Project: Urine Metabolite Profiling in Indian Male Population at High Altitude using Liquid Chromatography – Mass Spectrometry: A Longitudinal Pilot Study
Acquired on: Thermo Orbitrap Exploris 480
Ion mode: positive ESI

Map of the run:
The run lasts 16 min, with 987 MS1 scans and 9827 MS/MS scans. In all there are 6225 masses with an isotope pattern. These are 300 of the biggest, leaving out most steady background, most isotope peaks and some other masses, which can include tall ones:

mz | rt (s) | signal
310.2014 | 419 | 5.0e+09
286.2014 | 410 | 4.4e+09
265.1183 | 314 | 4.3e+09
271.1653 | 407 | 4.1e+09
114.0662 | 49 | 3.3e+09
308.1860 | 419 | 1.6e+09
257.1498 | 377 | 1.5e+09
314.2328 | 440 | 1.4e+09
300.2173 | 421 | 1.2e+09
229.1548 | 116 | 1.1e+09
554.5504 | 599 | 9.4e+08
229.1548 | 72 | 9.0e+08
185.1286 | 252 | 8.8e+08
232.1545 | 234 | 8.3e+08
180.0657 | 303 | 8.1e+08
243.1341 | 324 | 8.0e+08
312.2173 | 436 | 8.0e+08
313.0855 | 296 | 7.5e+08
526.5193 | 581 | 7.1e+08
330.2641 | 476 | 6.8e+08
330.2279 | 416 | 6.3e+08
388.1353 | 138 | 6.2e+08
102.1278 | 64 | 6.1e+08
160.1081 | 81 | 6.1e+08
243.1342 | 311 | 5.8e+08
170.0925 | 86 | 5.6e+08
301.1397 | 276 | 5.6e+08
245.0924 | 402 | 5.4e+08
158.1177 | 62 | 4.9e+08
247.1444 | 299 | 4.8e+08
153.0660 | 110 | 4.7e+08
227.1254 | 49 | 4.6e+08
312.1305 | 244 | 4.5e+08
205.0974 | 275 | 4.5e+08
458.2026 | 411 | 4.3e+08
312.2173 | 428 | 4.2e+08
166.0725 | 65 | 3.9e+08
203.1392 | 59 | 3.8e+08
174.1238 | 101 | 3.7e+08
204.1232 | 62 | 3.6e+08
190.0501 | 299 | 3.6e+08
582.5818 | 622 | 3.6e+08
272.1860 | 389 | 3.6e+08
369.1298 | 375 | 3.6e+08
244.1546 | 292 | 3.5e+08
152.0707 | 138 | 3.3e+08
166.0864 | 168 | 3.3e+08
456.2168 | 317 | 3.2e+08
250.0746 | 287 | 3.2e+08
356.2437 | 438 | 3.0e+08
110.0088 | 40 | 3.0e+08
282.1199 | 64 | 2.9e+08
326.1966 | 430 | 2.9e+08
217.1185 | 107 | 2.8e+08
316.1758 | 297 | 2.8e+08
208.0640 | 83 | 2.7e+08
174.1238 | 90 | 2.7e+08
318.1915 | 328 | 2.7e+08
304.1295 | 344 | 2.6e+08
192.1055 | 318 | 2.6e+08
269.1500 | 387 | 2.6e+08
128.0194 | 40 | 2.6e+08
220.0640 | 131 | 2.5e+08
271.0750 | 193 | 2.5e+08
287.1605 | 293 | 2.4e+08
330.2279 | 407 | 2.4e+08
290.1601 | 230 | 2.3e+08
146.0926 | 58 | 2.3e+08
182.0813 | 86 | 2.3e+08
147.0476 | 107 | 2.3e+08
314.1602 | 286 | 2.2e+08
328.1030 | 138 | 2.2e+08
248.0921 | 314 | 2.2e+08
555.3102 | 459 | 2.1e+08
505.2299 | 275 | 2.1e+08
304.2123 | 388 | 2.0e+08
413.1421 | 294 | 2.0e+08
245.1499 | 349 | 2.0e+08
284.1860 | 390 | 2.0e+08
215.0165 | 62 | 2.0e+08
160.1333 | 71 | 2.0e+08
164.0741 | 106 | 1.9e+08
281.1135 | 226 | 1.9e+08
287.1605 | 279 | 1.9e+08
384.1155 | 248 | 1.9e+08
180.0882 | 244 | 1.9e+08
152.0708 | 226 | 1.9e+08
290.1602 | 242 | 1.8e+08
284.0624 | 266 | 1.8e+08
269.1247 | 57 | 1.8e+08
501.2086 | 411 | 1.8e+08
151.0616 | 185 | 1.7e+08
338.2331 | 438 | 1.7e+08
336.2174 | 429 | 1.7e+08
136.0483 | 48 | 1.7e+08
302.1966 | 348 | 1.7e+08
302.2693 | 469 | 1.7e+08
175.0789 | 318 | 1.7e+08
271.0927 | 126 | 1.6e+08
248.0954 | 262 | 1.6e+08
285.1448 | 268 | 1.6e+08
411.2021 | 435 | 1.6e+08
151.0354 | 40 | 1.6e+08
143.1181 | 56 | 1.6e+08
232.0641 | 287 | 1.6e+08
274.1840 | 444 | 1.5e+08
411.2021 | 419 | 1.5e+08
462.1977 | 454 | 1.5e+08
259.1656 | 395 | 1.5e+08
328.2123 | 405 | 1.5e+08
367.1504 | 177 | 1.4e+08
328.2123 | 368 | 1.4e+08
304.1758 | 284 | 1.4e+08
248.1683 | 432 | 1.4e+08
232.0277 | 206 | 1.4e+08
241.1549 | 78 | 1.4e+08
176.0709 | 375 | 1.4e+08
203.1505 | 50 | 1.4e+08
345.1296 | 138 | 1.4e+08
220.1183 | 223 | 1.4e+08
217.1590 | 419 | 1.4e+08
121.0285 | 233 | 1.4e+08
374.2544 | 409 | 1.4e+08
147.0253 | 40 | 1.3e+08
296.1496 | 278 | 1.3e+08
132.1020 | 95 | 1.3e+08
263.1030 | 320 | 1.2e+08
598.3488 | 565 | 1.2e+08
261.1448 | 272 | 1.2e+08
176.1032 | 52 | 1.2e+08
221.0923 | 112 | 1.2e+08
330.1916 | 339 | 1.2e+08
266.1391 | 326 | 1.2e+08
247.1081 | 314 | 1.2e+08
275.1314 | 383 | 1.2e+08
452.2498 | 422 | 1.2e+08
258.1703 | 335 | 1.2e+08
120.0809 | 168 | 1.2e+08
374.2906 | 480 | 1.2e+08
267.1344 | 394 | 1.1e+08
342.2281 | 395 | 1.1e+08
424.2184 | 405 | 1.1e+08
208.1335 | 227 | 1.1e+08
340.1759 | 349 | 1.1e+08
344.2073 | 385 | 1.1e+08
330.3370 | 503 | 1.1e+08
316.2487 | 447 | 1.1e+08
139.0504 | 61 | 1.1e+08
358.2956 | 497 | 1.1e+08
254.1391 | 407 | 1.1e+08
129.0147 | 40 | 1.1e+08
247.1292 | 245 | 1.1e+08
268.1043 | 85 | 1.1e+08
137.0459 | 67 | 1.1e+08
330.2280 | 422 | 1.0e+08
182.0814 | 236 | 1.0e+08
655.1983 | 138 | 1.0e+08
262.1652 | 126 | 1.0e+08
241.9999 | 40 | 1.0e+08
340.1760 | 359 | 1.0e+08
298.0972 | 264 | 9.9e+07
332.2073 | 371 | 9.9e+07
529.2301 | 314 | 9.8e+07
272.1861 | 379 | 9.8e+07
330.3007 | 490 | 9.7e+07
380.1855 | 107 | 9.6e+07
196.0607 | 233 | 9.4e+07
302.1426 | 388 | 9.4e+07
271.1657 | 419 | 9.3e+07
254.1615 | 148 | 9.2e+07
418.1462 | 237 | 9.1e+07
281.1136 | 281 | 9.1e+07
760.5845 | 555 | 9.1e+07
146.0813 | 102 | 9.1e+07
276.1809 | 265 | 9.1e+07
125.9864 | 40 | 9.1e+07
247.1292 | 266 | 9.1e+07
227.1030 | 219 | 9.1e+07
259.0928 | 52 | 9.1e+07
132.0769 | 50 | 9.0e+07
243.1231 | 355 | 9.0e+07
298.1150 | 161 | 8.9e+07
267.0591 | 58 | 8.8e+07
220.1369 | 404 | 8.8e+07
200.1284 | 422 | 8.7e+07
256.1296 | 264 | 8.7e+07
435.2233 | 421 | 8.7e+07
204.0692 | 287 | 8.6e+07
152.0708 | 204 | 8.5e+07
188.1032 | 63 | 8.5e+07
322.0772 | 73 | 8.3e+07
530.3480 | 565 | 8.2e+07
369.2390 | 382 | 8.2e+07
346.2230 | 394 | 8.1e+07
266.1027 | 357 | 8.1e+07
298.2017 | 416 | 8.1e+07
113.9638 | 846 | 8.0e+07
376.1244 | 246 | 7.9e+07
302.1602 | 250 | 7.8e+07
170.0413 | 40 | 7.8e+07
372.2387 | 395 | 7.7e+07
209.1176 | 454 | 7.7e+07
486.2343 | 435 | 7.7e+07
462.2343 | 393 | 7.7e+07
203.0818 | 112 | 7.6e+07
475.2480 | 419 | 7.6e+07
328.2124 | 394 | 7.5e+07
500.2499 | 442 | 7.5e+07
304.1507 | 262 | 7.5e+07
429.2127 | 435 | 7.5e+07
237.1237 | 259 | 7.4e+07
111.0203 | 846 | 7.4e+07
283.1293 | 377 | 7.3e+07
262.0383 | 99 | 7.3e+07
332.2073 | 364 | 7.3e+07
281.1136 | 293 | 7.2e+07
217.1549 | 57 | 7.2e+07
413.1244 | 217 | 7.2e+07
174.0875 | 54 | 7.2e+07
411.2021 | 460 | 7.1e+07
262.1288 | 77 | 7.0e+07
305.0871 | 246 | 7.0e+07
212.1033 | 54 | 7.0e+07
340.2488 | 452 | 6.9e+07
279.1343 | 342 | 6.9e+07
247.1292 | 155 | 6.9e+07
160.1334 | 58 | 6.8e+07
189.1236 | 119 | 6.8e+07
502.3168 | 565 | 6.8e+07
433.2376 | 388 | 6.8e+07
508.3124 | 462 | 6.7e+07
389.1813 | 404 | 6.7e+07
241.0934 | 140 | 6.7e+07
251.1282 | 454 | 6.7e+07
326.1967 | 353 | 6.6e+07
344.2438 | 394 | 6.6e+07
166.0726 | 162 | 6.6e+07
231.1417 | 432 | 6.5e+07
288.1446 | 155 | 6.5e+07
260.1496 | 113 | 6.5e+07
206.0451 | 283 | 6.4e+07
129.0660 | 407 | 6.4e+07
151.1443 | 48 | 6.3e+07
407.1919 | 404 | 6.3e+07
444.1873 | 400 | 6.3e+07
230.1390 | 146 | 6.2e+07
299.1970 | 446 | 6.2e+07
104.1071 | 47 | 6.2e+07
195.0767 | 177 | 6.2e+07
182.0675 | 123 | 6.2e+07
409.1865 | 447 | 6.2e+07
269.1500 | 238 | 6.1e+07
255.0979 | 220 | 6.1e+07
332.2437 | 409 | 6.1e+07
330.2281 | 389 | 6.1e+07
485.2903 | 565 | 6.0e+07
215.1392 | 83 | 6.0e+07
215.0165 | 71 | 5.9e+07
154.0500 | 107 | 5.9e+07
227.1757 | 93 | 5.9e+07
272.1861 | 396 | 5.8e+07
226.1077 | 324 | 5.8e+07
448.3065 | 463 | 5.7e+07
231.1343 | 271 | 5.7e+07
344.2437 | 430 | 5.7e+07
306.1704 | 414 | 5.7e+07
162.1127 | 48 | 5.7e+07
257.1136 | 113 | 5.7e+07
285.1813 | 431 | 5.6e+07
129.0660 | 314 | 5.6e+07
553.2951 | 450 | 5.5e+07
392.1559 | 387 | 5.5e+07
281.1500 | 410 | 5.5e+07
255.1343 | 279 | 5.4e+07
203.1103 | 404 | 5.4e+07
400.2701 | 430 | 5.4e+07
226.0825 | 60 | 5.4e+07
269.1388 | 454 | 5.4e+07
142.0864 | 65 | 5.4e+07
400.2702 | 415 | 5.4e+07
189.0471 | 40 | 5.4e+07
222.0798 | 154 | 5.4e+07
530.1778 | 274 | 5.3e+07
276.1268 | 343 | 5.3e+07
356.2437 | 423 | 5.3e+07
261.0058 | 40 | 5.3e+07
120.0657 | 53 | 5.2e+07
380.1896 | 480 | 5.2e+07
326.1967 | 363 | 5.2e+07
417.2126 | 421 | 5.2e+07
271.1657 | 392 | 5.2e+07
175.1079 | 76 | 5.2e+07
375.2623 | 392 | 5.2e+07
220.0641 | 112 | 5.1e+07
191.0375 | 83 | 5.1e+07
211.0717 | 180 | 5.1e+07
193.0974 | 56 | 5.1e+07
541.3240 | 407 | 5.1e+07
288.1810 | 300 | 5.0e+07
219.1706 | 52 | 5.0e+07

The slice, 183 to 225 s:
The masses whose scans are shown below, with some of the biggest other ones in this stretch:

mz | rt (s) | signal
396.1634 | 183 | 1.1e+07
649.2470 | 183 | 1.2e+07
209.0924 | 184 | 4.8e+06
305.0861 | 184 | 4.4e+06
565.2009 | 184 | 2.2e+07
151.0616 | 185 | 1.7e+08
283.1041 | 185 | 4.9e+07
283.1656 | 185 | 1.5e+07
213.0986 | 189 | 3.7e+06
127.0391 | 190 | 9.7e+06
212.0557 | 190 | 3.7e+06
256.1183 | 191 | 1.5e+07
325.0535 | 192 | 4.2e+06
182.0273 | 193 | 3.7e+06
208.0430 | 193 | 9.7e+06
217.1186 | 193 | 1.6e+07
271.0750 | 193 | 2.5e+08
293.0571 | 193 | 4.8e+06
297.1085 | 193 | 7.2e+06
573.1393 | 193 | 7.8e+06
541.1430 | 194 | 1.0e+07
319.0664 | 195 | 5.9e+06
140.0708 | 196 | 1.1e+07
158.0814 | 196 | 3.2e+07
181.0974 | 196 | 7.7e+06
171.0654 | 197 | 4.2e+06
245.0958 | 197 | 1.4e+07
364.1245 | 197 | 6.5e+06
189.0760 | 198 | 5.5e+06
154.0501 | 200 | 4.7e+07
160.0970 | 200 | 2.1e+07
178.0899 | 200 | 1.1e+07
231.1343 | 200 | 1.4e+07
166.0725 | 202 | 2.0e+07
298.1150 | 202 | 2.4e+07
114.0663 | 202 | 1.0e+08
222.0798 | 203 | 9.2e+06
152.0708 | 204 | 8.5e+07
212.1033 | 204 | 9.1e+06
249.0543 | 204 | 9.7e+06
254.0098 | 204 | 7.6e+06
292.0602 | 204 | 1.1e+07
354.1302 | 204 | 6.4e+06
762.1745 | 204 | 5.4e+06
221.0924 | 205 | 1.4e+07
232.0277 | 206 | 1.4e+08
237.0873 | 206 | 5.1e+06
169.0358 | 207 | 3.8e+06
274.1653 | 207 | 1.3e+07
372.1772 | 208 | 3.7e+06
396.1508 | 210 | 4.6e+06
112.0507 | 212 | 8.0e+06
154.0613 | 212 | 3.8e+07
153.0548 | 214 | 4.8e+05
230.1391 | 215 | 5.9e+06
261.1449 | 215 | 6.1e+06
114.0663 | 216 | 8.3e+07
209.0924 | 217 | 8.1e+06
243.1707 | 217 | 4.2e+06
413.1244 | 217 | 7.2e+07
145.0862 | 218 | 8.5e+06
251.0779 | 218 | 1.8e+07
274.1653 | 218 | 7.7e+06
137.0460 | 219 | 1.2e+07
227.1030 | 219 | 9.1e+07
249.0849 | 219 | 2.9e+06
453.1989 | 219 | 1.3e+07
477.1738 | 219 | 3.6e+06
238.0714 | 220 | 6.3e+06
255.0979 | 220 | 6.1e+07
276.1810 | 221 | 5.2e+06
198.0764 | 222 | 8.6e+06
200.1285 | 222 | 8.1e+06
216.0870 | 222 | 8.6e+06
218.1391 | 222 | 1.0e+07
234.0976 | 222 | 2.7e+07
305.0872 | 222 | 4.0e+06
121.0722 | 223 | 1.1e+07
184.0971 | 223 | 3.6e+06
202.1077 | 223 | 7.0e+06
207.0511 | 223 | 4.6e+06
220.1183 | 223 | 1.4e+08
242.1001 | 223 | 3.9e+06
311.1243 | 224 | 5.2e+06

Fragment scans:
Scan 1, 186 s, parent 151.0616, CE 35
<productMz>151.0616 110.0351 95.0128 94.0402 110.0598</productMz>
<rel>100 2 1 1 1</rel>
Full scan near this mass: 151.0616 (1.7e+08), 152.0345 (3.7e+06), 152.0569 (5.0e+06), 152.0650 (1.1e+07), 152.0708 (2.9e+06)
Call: Ion formula probably C6H7N4O+. (p = 0.85).
Peak formulas, by exact mass: 94.0402 = C4H4N3+ | 110.0351 = C4H4N3O+ | 151.0616 = C6H7N4O+ (precursor)

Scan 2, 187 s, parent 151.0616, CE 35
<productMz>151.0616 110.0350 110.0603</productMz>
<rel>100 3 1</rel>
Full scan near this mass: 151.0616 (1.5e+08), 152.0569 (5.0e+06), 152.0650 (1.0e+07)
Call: Composition C6H7N4O+; not identified further. (p = 0.99).
Peak formulas, by exact mass: 110.0350 = C4H4N3O+ | 151.0616 = C6H7N4O+ (precursor)

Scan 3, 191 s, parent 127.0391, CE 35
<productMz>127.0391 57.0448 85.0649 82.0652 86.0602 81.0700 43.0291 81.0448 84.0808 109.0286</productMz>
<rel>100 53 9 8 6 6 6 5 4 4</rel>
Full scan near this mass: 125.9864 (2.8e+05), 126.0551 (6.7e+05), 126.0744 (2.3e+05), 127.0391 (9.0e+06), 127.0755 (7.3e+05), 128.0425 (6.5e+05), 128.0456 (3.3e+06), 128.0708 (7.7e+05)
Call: Ion formula probably C6H7O3+.

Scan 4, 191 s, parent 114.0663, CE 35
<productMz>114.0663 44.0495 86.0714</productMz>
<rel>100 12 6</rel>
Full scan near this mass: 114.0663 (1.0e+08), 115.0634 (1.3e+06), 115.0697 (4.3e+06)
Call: Likely Creatinine, CN1CC(=O)NC1=N (C4H7N3O, [M+H]+). (p = 0.85).
Peak formulas, by exact mass: 44.0495 = C2H6N+ | 86.0714 = C3H8N3+ | 114.0663 = C4H8N3O+ (precursor)
Ranked candidates for C4H7N3O [M+H]+: Creatinine, CN1CC(=O)NC1=N (0.85) | something else (0.15)

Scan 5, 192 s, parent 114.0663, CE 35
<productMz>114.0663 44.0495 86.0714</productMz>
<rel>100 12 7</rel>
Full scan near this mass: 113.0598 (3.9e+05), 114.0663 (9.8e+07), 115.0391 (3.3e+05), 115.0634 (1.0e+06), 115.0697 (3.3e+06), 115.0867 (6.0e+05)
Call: Likely Creatinine, CN1CC(=O)NC1=N (C4H7N3O, [M+H]+). (p = 0.84).
Peak formulas, by exact mass: 44.0495 = C2H6N+ | 86.0714 = C3H8N3+ | 114.0663 = C4H8N3O+ (precursor)
Ranked candidates for C4H7N3O [M+H]+: Creatinine, CN1CC(=O)NC1=N (0.84) | something else (0.16)

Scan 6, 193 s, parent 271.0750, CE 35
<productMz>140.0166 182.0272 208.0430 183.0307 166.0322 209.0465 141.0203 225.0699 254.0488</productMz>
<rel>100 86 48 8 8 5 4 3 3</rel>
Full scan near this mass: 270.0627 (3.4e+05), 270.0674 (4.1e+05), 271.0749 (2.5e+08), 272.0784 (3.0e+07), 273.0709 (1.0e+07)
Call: Likely 3-(Cystein-S-yl)paracetamol, CC(=O)Nc1ccc(O)c(SCC(N)C(=O)O)c1 (C11H14N2O4S, [M+H]+). (p = 0.76).
Peak formulas, by exact mass: 140.0166 = C6H6NOS+ | 166.0322 = C8H8NOS+ | 182.0272 = C8H8NO2S+ (piece *Sc1cc(NC(C)=O)ccc1O) | 208.0430 = C10H10NO2S+
Ranked candidates for C11H14N2O4S [M+H]+: 3-(Cystein-S-yl)paracetamol, CC(=O)Nc1ccc(O)c(SCC(N)C(=O)O)c1 (0.76) | something else (0.24)

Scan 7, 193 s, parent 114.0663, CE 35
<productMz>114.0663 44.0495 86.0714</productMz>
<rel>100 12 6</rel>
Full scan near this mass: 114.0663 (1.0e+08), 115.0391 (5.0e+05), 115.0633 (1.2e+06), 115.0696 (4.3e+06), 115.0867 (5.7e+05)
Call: Likely Creatinine, CN1CC(=O)NC1=N (C4H7N3O, [M+H]+). (p = 0.85).
Peak formulas, by exact mass: 44.0495 = C2H6N+ | 86.0714 = C3H8N3+ | 114.0663 = C4H8N3O+ (precursor)
Ranked candidates for C4H7N3O [M+H]+: Creatinine, CN1CC(=O)NC1=N (0.85) | something else (0.15)

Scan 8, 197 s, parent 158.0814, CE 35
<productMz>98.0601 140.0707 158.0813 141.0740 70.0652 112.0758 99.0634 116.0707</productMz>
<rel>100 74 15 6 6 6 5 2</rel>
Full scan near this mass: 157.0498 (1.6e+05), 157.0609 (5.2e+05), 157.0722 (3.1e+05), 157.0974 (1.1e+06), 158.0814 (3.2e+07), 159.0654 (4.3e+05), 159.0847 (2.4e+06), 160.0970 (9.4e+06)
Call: Composition C7H12NO3+; not identified further. (p = 1.00).
Peak formulas, by exact mass: 70.0652 = C4H8N+ | 98.0601 = C5H8NO+ | 112.0758 = C6H10NO+ | 140.0707 = C7H10NO2+ | 158.0813 = C7H12NO3+ (precursor)

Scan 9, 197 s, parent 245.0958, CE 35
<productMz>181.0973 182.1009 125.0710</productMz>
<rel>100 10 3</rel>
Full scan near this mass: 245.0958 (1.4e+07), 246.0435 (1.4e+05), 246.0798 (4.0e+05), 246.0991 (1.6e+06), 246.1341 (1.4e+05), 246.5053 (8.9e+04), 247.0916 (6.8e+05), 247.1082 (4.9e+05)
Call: Tentatively Cyclo(L-Pro-OMet), C[S+]([O-])CCC1NC(=O)C2CCCN2C1=O or a related isomer (C10H16N2O3S, [M+H]+). (p = 0.63).
Peak formulas, by exact mass: 181.0973 = C9H13N2O2+

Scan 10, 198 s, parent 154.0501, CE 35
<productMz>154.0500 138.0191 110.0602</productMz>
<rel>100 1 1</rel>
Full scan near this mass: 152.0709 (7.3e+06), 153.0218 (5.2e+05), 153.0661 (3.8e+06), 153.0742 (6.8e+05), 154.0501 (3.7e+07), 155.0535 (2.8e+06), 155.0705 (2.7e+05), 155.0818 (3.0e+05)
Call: C7H8NO3+; most likely C7H7NO3 as [M+H]+. No structure assigned. (p = 0.75).
Peak formulas, by exact mass: 110.0602 = C6H8NO+ | 138.0191 = C6H4NO3+ | 154.0500 = C7H8NO3+ (precursor)

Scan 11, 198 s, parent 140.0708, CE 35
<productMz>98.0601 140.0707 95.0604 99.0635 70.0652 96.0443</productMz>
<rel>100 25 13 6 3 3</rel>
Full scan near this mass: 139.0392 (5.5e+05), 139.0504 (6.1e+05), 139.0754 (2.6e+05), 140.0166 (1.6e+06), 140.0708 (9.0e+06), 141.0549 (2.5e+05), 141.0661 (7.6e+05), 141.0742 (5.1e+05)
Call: Comes out with scan 8, which has this ion among its fragments, so it may be a piece formed before the scan. Going by this scan only: Composition C7H10NO2+; not identified further. (p = 0.96).
Peak formulas, by exact mass: 98.0601 = C5H8NO+ | 140.0707 = C7H10NO2+ (precursor)
Ranked candidates for C7H11NO3 [M+H-H2O]+: 2-oxo-1-pyrrolidinepropionate, O=C(O)CCN1CCCC1=O (0.44) | something else (0.56)

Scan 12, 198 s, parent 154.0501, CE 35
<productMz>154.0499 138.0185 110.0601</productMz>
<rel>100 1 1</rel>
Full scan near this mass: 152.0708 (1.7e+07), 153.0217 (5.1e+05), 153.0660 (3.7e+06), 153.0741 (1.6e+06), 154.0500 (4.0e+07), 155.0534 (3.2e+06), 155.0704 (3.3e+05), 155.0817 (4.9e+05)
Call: C7H8NO3+; most likely C7H7NO3 as [M+H]+. No structure assigned. (p = 0.75).
Peak formulas, by exact mass: 110.0601 = C6H8NO+ | 138.0185 = C6H4NO3+ | 154.0499 = C7H8NO3+ (precursor)

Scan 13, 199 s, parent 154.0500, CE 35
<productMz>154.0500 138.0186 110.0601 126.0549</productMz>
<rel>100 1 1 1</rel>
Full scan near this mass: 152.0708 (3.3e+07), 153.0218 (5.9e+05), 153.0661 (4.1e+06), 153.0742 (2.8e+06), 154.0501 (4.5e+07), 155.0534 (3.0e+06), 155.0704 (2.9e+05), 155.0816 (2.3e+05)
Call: C7H8NO3+; most likely C7H7NO3 as [M+H]+. No structure assigned. (p = 0.79).
Peak formulas, by exact mass: 110.0601 = C6H8NO+ | 126.0549 = C6H8NO2+ | 138.0186 = C6H4NO3+ | 154.0500 = C7H8NO3+ (precursor)
Ranked candidates for C7H7NO3 [M+H]+: 3-amino-5-hydroxybenzoic acid, Nc1cc(O)cc(C(=O)O)c1 (0.30) | something else (0.70)

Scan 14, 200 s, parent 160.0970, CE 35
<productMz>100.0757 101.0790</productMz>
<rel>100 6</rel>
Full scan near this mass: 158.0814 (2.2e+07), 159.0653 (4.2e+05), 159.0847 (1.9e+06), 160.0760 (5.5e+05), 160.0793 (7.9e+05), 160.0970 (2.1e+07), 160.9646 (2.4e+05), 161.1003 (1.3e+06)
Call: C7H14NO3+; most likely C7H13NO3 as [M+H]+. No structure assigned. (p = 0.99).
Peak formulas, by exact mass: 100.0757 = C5H10NO+
Ranked candidates for C7H13NO3 [M+H]+: C2:0 N-Acyl 5-aminovaleric acid, CC(=O)NCCCCC(=O)O (0.36) | something else (0.64)

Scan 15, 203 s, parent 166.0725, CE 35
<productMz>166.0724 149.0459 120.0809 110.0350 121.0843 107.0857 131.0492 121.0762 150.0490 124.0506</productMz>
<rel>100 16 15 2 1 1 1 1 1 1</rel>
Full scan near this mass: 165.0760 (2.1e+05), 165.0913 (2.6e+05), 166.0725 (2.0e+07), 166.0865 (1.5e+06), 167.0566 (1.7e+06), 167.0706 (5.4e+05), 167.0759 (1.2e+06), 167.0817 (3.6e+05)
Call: Tentatively 1-Methylguanine, Cn1c(N)nc2nc[nH]c2c1=O or a related isomer (C6H7N5O, [M+H]+). (p = 0.54). Likely class: Imidazopyrimidines.
Peak formulas, by exact mass: 110.0350 = C4H4N3O+ | 149.0459 = C6H5N4O+ | 166.0724 = C6H8N5O+ (precursor)
Ranked candidates for C6H7N5O [M+H]+: 1-Methylguanine, Cn1c(N)nc2nc[nH]c2c1=O (0.38) | O6-MeG, COc1nc(N)nc2nc[nH]c12 (0.09) | 2-(methylamino)-1,7-dihydropurin-6-one, CNc1nc2nc[nH]c2c(=O)[nH]1 (0.04) | something else (0.49)

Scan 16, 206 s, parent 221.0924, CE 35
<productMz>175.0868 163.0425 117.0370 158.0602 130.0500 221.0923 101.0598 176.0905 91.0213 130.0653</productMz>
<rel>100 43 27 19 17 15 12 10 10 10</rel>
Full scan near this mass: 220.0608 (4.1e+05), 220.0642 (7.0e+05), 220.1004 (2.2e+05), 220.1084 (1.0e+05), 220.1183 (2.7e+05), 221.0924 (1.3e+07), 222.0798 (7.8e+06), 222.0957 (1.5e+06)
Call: [M+H]+ of C11H12N2O3; best candidate, uncertain: Oxindolylalanine, NC(CC1C(=O)Nc2ccccc21)C(=O)O. (p = 0.64).
Peak formulas, by exact mass: 101.0598 = C5H9O2+ | 130.0500 = C5H8NO3+ | 130.0653 = C9H8N+ | 158.0602 = C10H8NO+ | 175.0868 = C10H11N2O+ | 221.0923 = C11H13N2O3+ (precursor)
Ranked candidates for C11H12N2O3 [M+H]+: Oxindolylalanine, NC(CC1C(=O)Nc2ccccc21)C(=O)O (0.64) | O=C(O)C1CC2c3ccccc3NOC2N1 (0.05) | something else (0.31)

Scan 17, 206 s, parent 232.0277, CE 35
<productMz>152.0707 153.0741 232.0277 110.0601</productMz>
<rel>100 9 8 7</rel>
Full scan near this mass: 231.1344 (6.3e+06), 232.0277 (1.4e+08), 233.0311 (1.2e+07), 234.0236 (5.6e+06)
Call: Best structure, with high confidence: Paracetamol sulfate, CC(=O)Nc1ccc(OS(=O)(=O)O)cc1 (C8H9NO5S, [M+H]+). (p = 0.91).
Peak formulas, by exact mass: 110.0601 = C6H8NO+ | 152.0707 = C8H10NO2+ (piece *Oc1ccc(NC(C)=O)cc1) | 232.0277 = C8H10NO5S+ (precursor)
Ranked candidates for C8H9NO5S [M+H]+: Paracetamol sulfate, CC(=O)Nc1ccc(OS(=O)(=O)O)cc1 (0.91) | something else (0.09)

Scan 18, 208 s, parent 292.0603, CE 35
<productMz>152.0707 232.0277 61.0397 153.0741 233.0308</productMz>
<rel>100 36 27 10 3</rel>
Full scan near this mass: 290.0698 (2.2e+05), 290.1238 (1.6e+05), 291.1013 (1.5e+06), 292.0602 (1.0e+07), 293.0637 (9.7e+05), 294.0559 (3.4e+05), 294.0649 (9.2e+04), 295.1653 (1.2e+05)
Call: Ion formula probably C9H14N3O6S+. (p = 0.85).
Peak formulas, by exact mass: 152.0707 = C8H10NO2+ | 232.0277 = C8H10NO5S+

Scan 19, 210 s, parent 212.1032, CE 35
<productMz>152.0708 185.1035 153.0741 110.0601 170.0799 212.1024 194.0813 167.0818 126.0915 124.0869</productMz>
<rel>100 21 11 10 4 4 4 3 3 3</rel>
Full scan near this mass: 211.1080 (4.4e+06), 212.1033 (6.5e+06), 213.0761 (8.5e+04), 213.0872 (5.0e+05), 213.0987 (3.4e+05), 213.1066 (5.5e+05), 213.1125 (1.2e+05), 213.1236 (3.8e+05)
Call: Composition C9H14N3O3+; not identified further. (p = 1.00).
Peak formulas, by exact mass: 110.0601 = C6H8NO+ | 152.0708 = C8H10NO2+ | 212.1024 = C9H14N3O3+ (precursor)

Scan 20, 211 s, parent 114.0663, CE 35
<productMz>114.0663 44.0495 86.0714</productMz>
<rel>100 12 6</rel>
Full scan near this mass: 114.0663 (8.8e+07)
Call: Likely Creatinine, CN1CC(=O)NC1=N (C4H7N3O, [M+H]+). (p = 0.85).
Peak formulas, by exact mass: 44.0495 = C2H6N+ | 86.0714 = C3H8N3+ | 114.0663 = C4H8N3O+ (precursor)
Ranked candidates for C4H7N3O [M+H]+: Creatinine, CN1CC(=O)NC1=N (0.85) | something else (0.15)

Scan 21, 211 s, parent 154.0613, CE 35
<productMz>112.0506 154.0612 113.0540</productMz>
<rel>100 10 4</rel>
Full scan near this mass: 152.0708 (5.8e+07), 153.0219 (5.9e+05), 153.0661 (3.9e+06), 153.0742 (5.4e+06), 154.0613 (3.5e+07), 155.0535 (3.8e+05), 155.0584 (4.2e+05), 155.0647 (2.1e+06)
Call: C6H8N3O2+; most likely C6H7N3O2 as [M+H]+. No structure assigned. (p = 0.99).
Peak formulas, by exact mass: 112.0506 = C4H6N3O+ | 154.0612 = C6H8N3O2+ (precursor)
Ranked candidates for C6H7N3O2 [M+H]+: N-(2-oxo-1H-pyrimidin-6-yl)acetamide, CC(=O)Nc1ccnc(=O)[nH]1 (0.16) | something else (0.84)

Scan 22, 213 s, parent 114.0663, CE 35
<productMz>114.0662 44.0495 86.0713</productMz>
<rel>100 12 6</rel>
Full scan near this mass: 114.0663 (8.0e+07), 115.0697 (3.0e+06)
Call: Likely Creatinine, CN1CC(=O)NC1=N (C4H7N3O, [M+H]+). (p = 0.85).
Peak formulas, by exact mass: 44.0495 = C2H6N+ | 86.0713 = C3H8N3+ | 114.0662 = C4H8N3O+ (precursor)
Ranked candidates for C4H7N3O [M+H]+: Creatinine, CN1CC(=O)NC1=N (0.85) | something else (0.15)

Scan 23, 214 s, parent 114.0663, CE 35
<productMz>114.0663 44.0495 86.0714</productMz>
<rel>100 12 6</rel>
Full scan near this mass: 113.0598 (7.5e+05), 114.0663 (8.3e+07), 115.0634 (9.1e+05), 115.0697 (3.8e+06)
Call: Likely Creatinine, CN1CC(=O)NC1=N (C4H7N3O, [M+H]+). (p = 0.85).
Peak formulas, by exact mass: 44.0495 = C2H6N+ | 86.0714 = C3H8N3+ | 114.0663 = C4H8N3O+ (precursor)
Ranked candidates for C4H7N3O [M+H]+: Creatinine, CN1CC(=O)NC1=N (0.85) | something else (0.15)

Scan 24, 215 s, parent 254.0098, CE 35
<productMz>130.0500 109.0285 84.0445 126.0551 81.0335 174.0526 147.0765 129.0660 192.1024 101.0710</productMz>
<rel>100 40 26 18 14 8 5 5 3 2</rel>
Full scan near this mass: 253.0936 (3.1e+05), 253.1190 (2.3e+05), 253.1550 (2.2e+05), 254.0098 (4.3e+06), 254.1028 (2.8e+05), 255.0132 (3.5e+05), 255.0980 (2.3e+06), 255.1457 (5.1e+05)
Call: Comes out with scan 17, and together they fit one molecule, C8H9NO5S, as [M+H]+ there and [M+Na]+ here. Likely Paracetamol sulfate, CC(=O)Nc1ccc(OS(=O)(=O)O)cc1 (C8H9NO5S, [M+Na]+). This ion alone may not settle the call. (p = 0.85).
Peak formulas, by exact mass: 81.0335 = C5H5O+ | 84.0445 = C4H6NO+ | 109.0285 = C6H5O2+ | 126.0551 = C6H8NO2+ | 130.0500 = C5H8NO3+ | 174.0526 = C8H9NNaO2+

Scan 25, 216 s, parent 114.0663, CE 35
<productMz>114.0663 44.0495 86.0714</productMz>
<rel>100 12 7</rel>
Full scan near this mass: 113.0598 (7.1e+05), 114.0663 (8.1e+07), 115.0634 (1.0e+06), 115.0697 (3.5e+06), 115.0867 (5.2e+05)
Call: Likely Creatinine, CN1CC(=O)NC1=N (C4H7N3O, [M+H]+). (p = 0.85).
Peak formulas, by exact mass: 44.0495 = C2H6N+ | 86.0714 = C3H8N3+ | 114.0663 = C4H8N3O+ (precursor)
Ranked candidates for C4H7N3O [M+H]+: Creatinine, CN1CC(=O)NC1=N (0.85) | something else (0.15)

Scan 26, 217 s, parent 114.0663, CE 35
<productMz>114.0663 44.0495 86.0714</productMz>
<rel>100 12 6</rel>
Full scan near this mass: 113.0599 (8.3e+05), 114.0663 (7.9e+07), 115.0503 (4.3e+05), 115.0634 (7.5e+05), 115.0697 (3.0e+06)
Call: Likely Creatinine, CN1CC(=O)NC1=N (C4H7N3O, [M+H]+). (p = 0.85).
Peak formulas, by exact mass: 44.0495 = C2H6N+ | 86.0714 = C3H8N3+ | 114.0663 = C4H8N3O+ (precursor)
Ranked candidates for C4H7N3O [M+H]+: Creatinine, CN1CC(=O)NC1=N (0.85) | something else (0.15)

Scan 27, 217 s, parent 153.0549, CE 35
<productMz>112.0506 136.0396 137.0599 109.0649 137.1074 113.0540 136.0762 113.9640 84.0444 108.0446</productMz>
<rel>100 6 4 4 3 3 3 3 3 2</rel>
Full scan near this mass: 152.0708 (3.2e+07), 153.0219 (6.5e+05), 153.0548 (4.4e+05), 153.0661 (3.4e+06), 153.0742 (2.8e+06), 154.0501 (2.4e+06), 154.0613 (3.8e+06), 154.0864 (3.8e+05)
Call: Ion formula probably C8H9O3+. The call may need more than this one scan. The spectrum may be mixed.

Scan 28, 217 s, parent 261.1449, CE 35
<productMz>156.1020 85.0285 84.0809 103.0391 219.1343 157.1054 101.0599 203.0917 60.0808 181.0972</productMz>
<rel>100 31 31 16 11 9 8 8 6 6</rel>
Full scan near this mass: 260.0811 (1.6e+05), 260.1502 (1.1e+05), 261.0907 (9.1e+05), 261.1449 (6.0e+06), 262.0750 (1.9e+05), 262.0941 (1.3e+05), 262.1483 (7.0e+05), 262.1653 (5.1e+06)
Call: C11H21N2O5+; most likely C11H20N2O5 as [M+H]+. No structure assigned. (p = 0.98).
Peak formulas, by exact mass: 60.0808 = C3H10N+ | 84.0809 = C5H10N+ | 85.0285 = C4H5O2+ | 101.0599 = C5H9O2+ | 103.0391 = C4H7O3+ | 156.1020 = C8H14NO2+ | 181.0972 = C9H13N2O2+ | 203.0917 = C9H15O5+ | 219.1343 = C9H19N2O4+
Ranked candidates for C11H20N2O5 [M+H]+: CC(=O)NC(CCCCNC(C)C(=O)O)C(=O)O (0.07) | CC(=O)NC(CCCCNC(=O)C(C)O)C(=O)O (in silico) (0.03) | something else (0.90)

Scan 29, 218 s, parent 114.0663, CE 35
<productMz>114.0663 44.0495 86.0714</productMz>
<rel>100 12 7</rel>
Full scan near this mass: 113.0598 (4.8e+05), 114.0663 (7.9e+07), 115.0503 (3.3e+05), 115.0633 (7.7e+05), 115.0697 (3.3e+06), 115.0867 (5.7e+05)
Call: Likely Creatinine, CN1CC(=O)NC1=N (C4H7N3O, [M+H]+). (p = 0.85).
Peak formulas, by exact mass: 44.0495 = C2H6N+ | 86.0714 = C3H8N3+ | 114.0663 = C4H8N3O+ (precursor)
Ranked candidates for C4H7N3O [M+H]+: Creatinine, CN1CC(=O)NC1=N (0.85) | something else (0.15)

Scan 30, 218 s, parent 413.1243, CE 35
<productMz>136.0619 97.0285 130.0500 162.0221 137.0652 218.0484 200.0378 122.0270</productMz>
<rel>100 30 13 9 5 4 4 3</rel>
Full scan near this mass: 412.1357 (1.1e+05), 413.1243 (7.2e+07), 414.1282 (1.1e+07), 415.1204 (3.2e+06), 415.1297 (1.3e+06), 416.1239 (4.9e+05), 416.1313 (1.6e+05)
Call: C15H21N6O6S+; most likely C15H20N6O6S as [M+H]+. No structure assigned. (p = 0.99).
Peak formulas, by exact mass: 97.0285 = C5H5O2+ | 130.0500 = C5H8NO3+ | 136.0619 = C5H6N5+ | 162.0221 = C5H8NO3S+ | 218.0484 = C8H12NO4S+
Ranked candidates for C15H20N6O6S [M+H]+: CC(=O)NC(CSCC1OC(n2cnc3c(N)ncnc32)C(O)C1O)C(=O)O (in silico) (0.22) | something else (0.78)

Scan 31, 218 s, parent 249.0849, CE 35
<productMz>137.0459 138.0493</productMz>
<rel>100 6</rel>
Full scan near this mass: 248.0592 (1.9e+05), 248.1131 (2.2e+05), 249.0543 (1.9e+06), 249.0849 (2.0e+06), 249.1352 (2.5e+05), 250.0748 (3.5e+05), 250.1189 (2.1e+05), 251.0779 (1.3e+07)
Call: Composition C10H14N2NaO4+; not identified further. This ion alone may not settle the call. The spectrum may be mixed.

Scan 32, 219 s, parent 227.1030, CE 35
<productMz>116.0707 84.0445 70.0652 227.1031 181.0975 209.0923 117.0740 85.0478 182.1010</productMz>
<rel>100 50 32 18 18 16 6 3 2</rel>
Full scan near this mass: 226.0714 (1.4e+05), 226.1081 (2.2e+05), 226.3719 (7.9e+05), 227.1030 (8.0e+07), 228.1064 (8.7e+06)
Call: Appears at about the same time as scan 31, and together they fit one molecule, C10H14N2O4, as [M+Na]+ there and [M+H]+ here. Putatively PyroGlu-Pro (C10H14N2O4, [M+H]+): O=C1CCC(C(=O)N2CCCC2C(=O)O)N1.
Peak formulas, by exact mass: 70.0652 = C4H8N+ pyrrolinium (proline/pyrrolidine immonium) | 84.0445 = C4H6NO+ (piece *C1CCC(=O)N1) | 116.0707 = C5H10NO2+ | 181.0975 = C9H13N2O2+ | 209.0923 = C10H13N2O3+ | 227.1031 = C10H15N2O4+ (precursor)

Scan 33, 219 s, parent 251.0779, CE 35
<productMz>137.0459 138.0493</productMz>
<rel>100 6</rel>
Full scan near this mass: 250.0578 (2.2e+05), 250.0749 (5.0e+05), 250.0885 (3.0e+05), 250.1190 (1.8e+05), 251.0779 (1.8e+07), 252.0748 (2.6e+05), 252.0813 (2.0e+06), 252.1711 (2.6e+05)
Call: Composition C10H11N4O4+; not identified further. (p = 0.98).
Peak formulas, by exact mass: 137.0459 = C5H5N4O+

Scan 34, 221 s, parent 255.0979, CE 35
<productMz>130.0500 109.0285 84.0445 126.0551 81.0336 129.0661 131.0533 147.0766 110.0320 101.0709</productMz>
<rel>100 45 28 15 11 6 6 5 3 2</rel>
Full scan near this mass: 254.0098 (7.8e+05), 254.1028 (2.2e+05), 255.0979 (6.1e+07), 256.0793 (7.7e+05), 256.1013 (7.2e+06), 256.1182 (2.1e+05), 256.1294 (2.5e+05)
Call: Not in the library, but it fragments like a known compound (CC=CC=CC(=O)NC(CCC(N)=O)C(=O)O) offset by +13.9793 = +O -H2. So [M+H]+ of C11H14N2O5. Probably CH2 oxidized to a carbonyl; the site is not known. Treat the relationship as a lead only.
Peak formulas, by exact mass: 81.0336 = C5H5O+ | 84.0445 = C4H6NO+ | 101.0709 = C4H9N2O+ | 109.0285 = C6H5O2+ | 126.0551 = C6H8NO2+ | 129.0661 = C5H9N2O2+ | 130.0500 = C5H8NO3+ | 147.0766 = C5H11N2O3+

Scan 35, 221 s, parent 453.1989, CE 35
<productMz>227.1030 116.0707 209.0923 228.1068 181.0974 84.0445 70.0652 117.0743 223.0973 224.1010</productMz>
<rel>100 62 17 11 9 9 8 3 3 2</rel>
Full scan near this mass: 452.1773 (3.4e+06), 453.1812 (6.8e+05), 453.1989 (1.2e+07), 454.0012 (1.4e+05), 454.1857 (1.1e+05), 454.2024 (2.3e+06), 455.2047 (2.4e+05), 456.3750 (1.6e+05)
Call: Appears at about the same time as scan 32, and the two masses fit one molecule, C10H14N2O4, as [M+H]+ there and [2M+H]+ here. So this ion is probably C20H29N4O8+.
Peak formulas, by exact mass: 70.0652 = C4H8N+ | 84.0445 = C4H6NO+ | 116.0707 = C5H10NO2+ | 181.0974 = C9H13N2O2+ | 209.0923 = C10H13N2O3+ | 227.1030 = C10H15N2O4+

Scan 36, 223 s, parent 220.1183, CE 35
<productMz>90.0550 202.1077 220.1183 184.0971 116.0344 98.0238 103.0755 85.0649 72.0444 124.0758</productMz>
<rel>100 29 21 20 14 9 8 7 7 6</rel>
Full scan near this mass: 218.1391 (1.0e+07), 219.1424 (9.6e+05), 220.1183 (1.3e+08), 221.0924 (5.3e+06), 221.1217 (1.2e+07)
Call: [M+H]+ of pantothenic acid (C9H17NO5); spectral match. CC(C)(CO)C(O)C(=O)NCCC(=O)O.
Peak formulas, by exact mass: 72.0444 = C3H6NO+ | 85.0649 = C5H9O+ | 90.0550 = C3H8NO2+ | 98.0238 = C4H4NO2+ | 103.0755 = C5H11O2+ (piece *C(O)C(C)(C)CO) | 116.0344 = C4H6NO3+ (piece *C(=O)NCCC(=O)O) | 124.0758 = C7H10NO+ | 184.0971 = C9H14NO3+ | 202.1077 = C9H16NO4+ | 220.1183 = C9H18NO5+ (precursor)

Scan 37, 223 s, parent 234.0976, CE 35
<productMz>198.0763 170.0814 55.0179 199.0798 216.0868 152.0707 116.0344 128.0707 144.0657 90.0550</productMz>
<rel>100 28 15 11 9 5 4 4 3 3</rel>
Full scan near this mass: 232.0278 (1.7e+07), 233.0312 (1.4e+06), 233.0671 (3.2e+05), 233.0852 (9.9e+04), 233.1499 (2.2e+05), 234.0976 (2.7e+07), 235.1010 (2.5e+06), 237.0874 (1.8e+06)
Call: C9H16NO6+; most likely C9H15NO6 as [M+H]+. No structure assigned. (p = 0.99). Likely class: Carboxylic acids and derivatives.
Peak formulas, by exact mass: 55.0179 = C3H3O+ | 116.0344 = C4H6NO3+ | 152.0707 = C8H10NO2+ | 170.0814 = C8H12NO3+ | 198.0763 = C9H12NO4+ | 216.0868 = C9H14NO5+
Ranked candidates for C9H15NO6 [M+H]+: CC(C)(C(=O)O)C(O)C(=O)NCCC(=O)O (0.50) | something else (0.50)

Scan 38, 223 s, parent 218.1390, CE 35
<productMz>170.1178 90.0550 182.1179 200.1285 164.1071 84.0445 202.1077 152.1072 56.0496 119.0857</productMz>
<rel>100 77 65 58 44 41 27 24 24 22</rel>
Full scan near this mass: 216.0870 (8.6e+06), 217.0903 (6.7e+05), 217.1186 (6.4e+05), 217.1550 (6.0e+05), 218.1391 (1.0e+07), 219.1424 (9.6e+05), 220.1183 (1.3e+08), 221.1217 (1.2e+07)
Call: Composition C10H20NO4+; not identified further. (p = 1.00).
Peak formulas, by exact mass: 56.0496 = C3H6N+ | 84.0445 = C4H6NO+ | 90.0550 = C3H8NO2+ | 119.0857 = C9H11+ | 152.1072 = C9H14NO+ | 164.1071 = C10H14NO+ | 170.1178 = C9H16NO2+ | 182.1179 = C10H16NO2+ | 200.1285 = C10H18NO3+ | 202.1077 = C9H16NO4+

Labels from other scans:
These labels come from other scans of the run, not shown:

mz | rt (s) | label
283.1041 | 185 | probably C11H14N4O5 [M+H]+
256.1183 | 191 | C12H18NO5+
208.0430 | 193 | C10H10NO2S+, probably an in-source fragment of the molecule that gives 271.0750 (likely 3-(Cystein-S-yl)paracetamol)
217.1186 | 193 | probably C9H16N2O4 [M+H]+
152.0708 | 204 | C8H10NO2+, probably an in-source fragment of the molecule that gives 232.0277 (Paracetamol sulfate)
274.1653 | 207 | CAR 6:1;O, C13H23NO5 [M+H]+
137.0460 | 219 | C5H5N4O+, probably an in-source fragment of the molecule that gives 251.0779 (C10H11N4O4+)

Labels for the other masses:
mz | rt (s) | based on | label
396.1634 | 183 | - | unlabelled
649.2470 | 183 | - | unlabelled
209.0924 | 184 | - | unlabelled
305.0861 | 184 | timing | probably [M+Na]+ of the molecule that gives 283.1041 (C11H14N4O5)
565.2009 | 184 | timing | probably [2M+H]+ of the molecule that gives 283.1041 (C11H14N4O5)
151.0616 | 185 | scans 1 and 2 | tentatively C6H7N4O+
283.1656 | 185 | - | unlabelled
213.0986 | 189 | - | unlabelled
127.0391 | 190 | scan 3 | tentatively C6H7O3+
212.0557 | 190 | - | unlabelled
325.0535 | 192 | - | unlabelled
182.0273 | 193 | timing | probably an in-source fragment of the molecule that gives 271.0750 (likely 3-(Cystein-S-yl)paracetamol)
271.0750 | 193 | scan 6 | likely 3-(Cystein-S-yl)paracetamol, C11H14N2O4S [M+H]+
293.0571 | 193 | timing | probably [M+Na]+ of the molecule that gives 271.0750 (likely 3-(Cystein-S-yl)paracetamol)
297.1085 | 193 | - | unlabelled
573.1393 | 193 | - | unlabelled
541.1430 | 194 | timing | probably [2M+H]+ of the molecule that gives 271.0750 (likely 3-(Cystein-S-yl)paracetamol)
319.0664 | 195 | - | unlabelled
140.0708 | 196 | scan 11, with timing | C7H10NO2+, probably an in-source fragment of the molecule that gives 158.0814 (C7H12NO3+)
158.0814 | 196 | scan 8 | C7H12NO3+
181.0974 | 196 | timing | probably an in-source fragment of the molecule that gives 245.0958 (tentatively Cyclo(L-Pro-OMet) or an isomer)
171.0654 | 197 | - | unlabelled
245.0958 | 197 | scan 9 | tentatively Cyclo(L-Pro-OMet) or an isomer, C10H16N2O3S [M+H]+
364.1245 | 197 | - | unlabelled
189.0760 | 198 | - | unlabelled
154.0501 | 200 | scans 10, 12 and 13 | probably C7H7NO3 [M+H]+
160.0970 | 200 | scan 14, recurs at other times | probably C7H13NO3 [M+H]+ (perhaps background, or a peak's tail)
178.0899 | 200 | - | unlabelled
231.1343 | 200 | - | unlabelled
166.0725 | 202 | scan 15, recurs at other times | tentatively 1-Methylguanine or an isomer, C6H7N5O [M+H]+ (perhaps background, or a peak's tail)
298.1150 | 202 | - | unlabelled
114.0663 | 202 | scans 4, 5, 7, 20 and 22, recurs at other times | likely Creatinine, C4H7N3O [M+H]+ (perhaps background, or a peak's tail)
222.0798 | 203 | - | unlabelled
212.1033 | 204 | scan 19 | C9H14N3O3+
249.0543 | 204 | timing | probably [M+NH4]+ of the molecule that gives 232.0277 (Paracetamol sulfate)
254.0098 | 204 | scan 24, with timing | probably [M+Na]+ of the molecule that gives 232.0277 (Paracetamol sulfate)
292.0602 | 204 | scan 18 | tentatively C9H14N3O6S+
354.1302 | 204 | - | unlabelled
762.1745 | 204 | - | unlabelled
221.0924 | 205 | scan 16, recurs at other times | tentatively Oxindolylalanine, C11H12N2O3 [M+H]+ (perhaps background, or a peak's tail)
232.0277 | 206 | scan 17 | Paracetamol sulfate, C8H9NO5S [M+H]+
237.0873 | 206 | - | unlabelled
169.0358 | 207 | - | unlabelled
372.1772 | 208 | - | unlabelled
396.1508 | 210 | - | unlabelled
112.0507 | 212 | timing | probably an in-source fragment of the molecule that gives 154.0613 (C6H7N3O2)
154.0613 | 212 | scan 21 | probably C6H7N3O2 [M+H]+
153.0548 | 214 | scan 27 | tentatively C8H9O3+ (the spectrum may be mixed)
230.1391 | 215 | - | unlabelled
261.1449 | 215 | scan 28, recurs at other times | probably C11H20N2O5 [M+H]+ (perhaps background, or a peak's tail)
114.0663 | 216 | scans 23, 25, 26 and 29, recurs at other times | likely Creatinine, C4H7N3O [M+H]+ (perhaps background, or a peak's tail)
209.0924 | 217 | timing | probably [M+H-H2O]+ of the molecule that gives 227.1030 (putatively PyroGlu-Pro)
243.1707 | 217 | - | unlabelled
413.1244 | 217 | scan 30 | probably C15H20N6O6S [M+H]+
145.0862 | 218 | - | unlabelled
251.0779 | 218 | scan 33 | C10H11N4O4+
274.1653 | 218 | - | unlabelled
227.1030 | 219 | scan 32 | putatively PyroGlu-Pro, C10H14N2O4 [M+H]+
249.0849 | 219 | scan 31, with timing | probably [M+Na]+ of the molecule that gives 227.1030 (putatively PyroGlu-Pro)
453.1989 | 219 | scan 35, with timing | probably [2M+H]+ of the molecule that gives 227.1030 (putatively PyroGlu-Pro)
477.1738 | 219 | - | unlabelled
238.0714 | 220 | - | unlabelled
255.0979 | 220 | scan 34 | probably C11H14N2O5 [M+H]+
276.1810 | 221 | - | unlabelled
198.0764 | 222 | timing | probably [M+H-2H2O]+ of the molecule that gives 234.0976 (C9H15NO6)
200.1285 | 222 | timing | probably an in-source fragment of the molecule that gives 218.1391 (C10H20NO4+)
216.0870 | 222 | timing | probably [M+H-H2O]+ of the molecule that gives 234.0976 (C9H15NO6)
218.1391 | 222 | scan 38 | C10H20NO4+
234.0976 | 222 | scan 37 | probably C9H15NO6 [M+H]+
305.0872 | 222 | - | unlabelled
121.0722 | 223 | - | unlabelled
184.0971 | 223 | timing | probably [M+H-2H2O]+ of the molecule that gives 220.1183 (putatively pantothenic acid)
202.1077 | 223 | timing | probably [M+H-H2O]+ of the molecule that gives 220.1183 (putatively pantothenic acid)
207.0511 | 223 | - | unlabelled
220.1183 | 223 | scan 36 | putatively pantothenic acid, C9H17NO5 [M+H]+
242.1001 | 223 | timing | probably [M+Na]+ of the molecule that gives 220.1183 (putatively pantothenic acid)
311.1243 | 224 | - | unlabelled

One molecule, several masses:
- At 185 s, 3 masses probably come from one molecule, C11H14N4O5: 283.1041 [M+H]+, 305.0861 [M+Na]+ and 565.2009 [2M+H]+.
- At 193 s, 5 masses probably come from one molecule, likely 3-(Cystein-S-yl)paracetamol (C11H14N2O4S): 271.0750 [M+H]+, 293.0571 [M+Na]+, 541.1430 [2M+H]+, 182.0273 fragment and 208.0430 fragment.
- At 197 s, 2 masses probably come from one molecule, tentatively Cyclo(L-Pro-OMet) or an isomer (C10H16N2O3S): 245.0958 [M+H]+ and 181.0974 fragment.
- At 206 s, 4 masses probably come from one molecule, Paracetamol sulfate (C8H9NO5S): 232.0277 [M+H]+, 254.0098 [M+Na]+, 249.0543 [M+NH4]+ and 152.0708 fragment.
- At 212 s, 2 masses probably come from one molecule, C6H7N3O2: 154.0613 [M+H]+ and 112.0507 fragment.
- At 219 s, 4 masses probably come from one molecule, putatively PyroGlu-Pro (C10H14N2O4): 227.1030 [M+H]+, 249.0849 [M+Na]+, 209.0924 [M+H-H2O]+ and 453.1989 [2M+H]+.
- At 222 s, 3 masses probably come from one molecule, C9H15NO6: 234.0976 [M+H]+, 216.0870 [M+H-H2O]+ and 198.0764 [M+H-2H2O]+.
- At 223 s, 4 masses probably come from one molecule, putatively pantothenic acid (C9H17NO5): 220.1183 [M+H]+, 242.1001 [M+Na]+, 202.1077 [M+H-H2O]+ and 184.0971 [M+H-2H2O]+.